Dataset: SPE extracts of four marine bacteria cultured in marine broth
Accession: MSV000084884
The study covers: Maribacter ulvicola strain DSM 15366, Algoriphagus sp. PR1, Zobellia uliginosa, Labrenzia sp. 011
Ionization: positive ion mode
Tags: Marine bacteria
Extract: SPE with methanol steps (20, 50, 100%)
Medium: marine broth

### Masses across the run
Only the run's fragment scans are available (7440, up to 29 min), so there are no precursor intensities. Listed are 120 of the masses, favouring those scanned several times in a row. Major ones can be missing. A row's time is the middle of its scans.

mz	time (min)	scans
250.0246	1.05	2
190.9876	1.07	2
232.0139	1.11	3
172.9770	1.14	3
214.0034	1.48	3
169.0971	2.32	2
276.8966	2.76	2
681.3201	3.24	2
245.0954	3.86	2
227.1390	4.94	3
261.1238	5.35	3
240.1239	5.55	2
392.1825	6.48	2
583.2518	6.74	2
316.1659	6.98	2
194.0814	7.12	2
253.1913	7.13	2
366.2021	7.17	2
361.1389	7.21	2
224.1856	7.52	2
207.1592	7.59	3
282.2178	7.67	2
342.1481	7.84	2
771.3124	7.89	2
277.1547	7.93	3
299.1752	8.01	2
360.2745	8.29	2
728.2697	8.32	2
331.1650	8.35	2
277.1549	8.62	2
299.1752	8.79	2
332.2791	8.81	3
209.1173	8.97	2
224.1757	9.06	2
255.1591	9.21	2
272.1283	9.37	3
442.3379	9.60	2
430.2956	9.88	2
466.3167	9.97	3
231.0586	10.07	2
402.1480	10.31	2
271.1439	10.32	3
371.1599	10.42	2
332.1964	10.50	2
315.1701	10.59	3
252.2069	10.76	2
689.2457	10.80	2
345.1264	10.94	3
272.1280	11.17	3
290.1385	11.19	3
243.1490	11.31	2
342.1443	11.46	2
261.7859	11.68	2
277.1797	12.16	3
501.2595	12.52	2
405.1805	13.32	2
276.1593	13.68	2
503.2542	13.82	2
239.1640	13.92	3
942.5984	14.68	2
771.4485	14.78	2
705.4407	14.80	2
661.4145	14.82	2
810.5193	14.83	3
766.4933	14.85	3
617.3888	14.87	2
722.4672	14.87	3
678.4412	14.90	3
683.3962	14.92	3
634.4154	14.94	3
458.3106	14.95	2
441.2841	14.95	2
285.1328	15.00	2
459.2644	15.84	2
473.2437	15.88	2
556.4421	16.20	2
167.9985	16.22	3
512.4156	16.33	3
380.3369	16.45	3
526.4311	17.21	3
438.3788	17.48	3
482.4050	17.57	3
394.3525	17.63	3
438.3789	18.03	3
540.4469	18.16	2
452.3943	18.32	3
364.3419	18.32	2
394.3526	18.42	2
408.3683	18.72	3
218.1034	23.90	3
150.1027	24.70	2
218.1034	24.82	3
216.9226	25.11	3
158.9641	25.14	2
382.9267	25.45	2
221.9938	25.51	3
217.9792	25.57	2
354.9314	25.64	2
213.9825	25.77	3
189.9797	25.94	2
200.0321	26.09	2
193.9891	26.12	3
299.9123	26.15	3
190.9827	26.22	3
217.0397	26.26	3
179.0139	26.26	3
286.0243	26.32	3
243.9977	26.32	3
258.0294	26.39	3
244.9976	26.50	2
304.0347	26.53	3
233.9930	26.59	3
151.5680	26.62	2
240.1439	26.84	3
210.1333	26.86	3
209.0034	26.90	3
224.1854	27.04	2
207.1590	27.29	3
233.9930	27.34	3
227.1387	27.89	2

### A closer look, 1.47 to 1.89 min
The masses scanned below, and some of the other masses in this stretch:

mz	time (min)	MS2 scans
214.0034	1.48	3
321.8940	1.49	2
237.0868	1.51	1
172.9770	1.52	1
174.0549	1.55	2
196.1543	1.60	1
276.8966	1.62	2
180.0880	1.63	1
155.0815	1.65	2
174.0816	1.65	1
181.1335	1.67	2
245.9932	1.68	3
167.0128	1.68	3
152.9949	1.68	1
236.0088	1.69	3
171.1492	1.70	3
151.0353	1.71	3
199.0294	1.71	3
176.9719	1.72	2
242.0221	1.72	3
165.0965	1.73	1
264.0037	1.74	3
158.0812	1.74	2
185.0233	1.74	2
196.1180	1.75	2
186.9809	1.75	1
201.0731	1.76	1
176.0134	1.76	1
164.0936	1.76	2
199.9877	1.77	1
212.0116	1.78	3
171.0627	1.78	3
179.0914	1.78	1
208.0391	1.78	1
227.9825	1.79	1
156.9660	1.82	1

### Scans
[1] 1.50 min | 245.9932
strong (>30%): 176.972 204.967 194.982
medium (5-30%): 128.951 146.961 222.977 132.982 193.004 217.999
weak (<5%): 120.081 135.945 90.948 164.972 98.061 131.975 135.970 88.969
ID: Likely inorganic or metal-containing ion.

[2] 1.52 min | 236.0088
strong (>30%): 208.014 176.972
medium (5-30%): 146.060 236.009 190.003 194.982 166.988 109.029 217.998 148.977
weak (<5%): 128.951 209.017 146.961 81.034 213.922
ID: Likely inorganic or metal-containing ion.

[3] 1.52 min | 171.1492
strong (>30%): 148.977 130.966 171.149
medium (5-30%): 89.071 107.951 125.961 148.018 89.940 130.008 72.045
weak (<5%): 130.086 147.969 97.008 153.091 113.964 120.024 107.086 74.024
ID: Tentative composition C9H19N2O+. Much of the strong signal is not assigned to this ion.

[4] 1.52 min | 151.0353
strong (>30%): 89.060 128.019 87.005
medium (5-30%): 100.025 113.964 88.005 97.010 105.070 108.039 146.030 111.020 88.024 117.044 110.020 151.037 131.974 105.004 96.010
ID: Probably not a sample metabolite as such: magnesium adduct ion, MgC5H7N2O2+.

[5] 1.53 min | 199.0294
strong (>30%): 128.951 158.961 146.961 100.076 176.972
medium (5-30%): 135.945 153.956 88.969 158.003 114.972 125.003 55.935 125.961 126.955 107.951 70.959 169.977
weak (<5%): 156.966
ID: Likely inorganic or metal-containing ion.

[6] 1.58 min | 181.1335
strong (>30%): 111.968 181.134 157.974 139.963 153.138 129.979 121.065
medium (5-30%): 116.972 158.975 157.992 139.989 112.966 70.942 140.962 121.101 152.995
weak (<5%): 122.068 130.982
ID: Tentative composition C10H17N2O+. Much of the strong signal is not assigned to this ion.

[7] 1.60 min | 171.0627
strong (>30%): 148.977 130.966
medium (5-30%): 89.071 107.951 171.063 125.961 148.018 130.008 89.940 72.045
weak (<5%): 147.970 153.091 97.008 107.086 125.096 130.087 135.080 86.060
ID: Tentative composition C6H12NaO4+. The call may need more than this one scan. Much of the strong signal is not assigned to this ion.

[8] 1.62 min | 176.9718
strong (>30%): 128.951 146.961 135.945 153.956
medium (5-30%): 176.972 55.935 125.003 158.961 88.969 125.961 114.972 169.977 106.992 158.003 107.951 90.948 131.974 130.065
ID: Likely inorganic or metal-containing ion.

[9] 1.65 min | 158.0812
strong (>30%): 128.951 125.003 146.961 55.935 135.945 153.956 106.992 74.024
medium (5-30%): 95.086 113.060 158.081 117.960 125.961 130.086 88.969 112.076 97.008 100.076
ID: Tentative composition C7H12NO3+. Much of the strong signal is not assigned to this ion.

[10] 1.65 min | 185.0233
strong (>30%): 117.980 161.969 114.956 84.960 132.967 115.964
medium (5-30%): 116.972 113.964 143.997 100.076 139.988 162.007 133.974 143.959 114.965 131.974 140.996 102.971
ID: Likely inorganic or metal-containing ion.

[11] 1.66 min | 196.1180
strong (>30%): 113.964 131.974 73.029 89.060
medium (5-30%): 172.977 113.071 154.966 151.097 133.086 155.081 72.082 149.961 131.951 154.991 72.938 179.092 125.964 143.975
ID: Composition C7H18NO5+; not identified further. Much of the strong signal is not assigned to this ion.

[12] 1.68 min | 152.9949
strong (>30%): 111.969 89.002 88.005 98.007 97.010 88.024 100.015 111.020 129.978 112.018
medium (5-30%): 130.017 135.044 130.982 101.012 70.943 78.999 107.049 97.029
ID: No confident match or formula.

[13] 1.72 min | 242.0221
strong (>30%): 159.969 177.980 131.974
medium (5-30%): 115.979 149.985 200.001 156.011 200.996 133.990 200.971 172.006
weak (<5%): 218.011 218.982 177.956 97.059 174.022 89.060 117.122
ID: Likely inorganic or metal-containing ion.

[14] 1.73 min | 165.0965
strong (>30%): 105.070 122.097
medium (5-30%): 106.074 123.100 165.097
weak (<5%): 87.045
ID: Not annotated.

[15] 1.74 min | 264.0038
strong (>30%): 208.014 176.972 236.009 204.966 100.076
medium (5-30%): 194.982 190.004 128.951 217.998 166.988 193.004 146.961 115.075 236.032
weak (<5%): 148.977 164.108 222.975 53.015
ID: Likely inorganic or metal-containing ion.

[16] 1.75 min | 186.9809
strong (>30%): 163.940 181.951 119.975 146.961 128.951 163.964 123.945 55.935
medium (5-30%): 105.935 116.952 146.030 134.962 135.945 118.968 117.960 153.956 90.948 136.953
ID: Likely inorganic or metal-containing ion.

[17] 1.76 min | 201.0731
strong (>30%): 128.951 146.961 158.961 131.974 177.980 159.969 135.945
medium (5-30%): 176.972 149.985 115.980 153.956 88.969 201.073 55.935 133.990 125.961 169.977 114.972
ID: Likely inorganic or metal-containing ion.

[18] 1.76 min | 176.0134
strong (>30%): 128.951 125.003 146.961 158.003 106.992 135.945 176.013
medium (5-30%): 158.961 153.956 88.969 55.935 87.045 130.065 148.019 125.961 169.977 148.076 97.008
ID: Precursor loses H2O to 158.003, CO to 148.019. By mass alone: 87.045 C4H7O2+.

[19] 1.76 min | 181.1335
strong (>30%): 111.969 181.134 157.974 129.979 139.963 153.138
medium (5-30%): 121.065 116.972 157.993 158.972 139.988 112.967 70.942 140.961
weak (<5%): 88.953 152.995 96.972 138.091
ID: Tentative composition C10H17N2O+. Much of the strong signal is not assigned to this ion.

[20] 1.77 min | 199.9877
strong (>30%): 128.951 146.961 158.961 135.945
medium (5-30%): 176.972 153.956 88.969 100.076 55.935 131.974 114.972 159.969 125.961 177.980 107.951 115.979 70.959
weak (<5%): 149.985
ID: Likely inorganic or metal-containing ion.

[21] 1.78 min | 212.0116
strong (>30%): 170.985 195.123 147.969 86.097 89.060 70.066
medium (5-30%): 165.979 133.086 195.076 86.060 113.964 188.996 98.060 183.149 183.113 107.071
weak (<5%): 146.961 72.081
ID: Likely metal adduct ion.

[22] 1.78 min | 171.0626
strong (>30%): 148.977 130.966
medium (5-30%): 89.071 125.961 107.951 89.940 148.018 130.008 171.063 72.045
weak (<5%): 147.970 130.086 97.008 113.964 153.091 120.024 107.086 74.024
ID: Tentative composition C6H12NaO4+. The call may need more than this one scan. Much of the strong signal is not assigned to this ion.

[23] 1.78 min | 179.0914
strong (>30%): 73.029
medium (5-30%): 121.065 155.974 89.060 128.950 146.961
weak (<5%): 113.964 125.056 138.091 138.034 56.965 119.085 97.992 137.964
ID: Tentative composition C7H15O5+.
Structure candidates for C7H14O5 [M+H]+, most likely first: 2-[2-(2-hydroxyethoxy)ethoxy]ethyl formate, O=COCCOCCOCCO (40%) | something else (60%)
Assigned peaks: 73.029 C3H5O2+ | 89.060 C4H9O2+ (C3H6O3 lost)

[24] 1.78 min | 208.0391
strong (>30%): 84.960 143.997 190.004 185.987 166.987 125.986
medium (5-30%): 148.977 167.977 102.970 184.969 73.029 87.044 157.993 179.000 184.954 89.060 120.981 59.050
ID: By mass alone: 89.060 C4H9O2+, 87.044 C4H7O2+, 73.029 C3H5O2+, 59.050 C3H7O+.

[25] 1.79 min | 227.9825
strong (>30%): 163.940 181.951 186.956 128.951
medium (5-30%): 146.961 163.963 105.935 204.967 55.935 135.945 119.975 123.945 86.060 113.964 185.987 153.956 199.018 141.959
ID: Likely inorganic or metal-containing ion.

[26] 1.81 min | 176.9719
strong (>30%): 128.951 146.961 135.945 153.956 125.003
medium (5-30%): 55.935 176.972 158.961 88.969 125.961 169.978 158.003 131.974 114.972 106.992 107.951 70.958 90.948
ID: Likely inorganic or metal-containing ion.

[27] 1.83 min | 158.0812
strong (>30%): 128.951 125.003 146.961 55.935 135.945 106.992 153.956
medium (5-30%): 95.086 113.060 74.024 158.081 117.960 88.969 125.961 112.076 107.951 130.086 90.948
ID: Tentative composition C7H12NO3+. Much of the strong signal is not assigned to this ion.

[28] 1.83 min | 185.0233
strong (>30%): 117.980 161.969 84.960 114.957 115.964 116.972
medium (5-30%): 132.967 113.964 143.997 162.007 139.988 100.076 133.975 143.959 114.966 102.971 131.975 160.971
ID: Likely inorganic or metal-containing ion.

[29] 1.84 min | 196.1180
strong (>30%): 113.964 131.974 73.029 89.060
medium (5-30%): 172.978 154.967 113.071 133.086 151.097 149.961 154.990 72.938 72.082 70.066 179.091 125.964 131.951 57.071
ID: Composition C7H18NO5+; not identified further. Much of the strong signal is not assigned to this ion.

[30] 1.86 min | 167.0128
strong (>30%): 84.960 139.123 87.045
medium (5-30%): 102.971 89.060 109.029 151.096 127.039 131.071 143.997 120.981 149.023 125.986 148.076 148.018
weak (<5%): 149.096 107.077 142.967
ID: By mass alone: 87.045 C4H7O2+.

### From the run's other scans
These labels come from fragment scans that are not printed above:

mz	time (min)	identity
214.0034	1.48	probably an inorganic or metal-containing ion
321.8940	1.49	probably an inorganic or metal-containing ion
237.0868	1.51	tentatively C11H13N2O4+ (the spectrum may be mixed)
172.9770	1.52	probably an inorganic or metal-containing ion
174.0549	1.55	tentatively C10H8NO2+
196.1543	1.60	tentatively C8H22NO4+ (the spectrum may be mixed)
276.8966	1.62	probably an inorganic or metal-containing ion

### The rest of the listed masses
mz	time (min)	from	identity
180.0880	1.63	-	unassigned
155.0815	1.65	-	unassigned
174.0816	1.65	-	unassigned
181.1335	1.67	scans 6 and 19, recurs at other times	tentatively C10H17N2O+ (the spectrum may be mixed) (perhaps background, or a peak's tail)
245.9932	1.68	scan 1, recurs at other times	probably an inorganic or metal-containing ion (perhaps background, or a peak's tail)
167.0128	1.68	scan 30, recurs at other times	unassigned (perhaps background, or a peak's tail)
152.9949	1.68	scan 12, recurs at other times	unassigned (perhaps background, or a peak's tail)
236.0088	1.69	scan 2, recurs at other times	probably an inorganic or metal-containing ion (perhaps background, or a peak's tail)
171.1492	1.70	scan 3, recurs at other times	tentatively C9H19N2O+ (the spectrum may be mixed) (perhaps background, or a peak's tail)
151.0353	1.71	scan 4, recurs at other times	probably a magnesium adduct ion (perhaps background, or a peak's tail)
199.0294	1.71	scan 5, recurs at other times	probably an inorganic or metal-containing ion (perhaps background, or a peak's tail)
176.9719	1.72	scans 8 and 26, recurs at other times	probably an inorganic or metal-containing ion (perhaps background, or a peak's tail)
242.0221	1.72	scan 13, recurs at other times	probably an inorganic or metal-containing ion (perhaps background, or a peak's tail)
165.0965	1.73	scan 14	unassigned
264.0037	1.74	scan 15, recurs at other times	probably an inorganic or metal-containing ion (perhaps background, or a peak's tail)
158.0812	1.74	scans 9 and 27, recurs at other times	tentatively C7H12NO3+ (the spectrum may be mixed) (perhaps background, or a peak's tail)
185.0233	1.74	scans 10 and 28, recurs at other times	probably an inorganic or metal-containing ion (perhaps background, or a peak's tail)
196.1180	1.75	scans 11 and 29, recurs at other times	probably C7H18NO5+ (the spectrum may be mixed) (perhaps background, or a peak's tail)
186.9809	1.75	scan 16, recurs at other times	probably an inorganic or metal-containing ion (perhaps background, or a peak's tail)
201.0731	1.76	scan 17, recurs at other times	probably an inorganic or metal-containing ion (perhaps background, or a peak's tail)
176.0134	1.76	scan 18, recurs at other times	unassigned (perhaps background, or a peak's tail)
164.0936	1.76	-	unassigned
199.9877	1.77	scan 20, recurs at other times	probably an inorganic or metal-containing ion (perhaps background, or a peak's tail)
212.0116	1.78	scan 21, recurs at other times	probably a metal adduct ion (perhaps background, or a peak's tail)
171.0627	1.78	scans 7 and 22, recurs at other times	tentatively C6H12NaO4+ (the spectrum may be mixed) (perhaps background, or a peak's tail)
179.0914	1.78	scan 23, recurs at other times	tentatively C7H15O5+ (perhaps background, or a peak's tail)
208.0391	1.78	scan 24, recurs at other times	unassigned (perhaps background, or a peak's tail)
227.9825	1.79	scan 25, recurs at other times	probably an inorganic or metal-containing ion (perhaps background, or a peak's tail)
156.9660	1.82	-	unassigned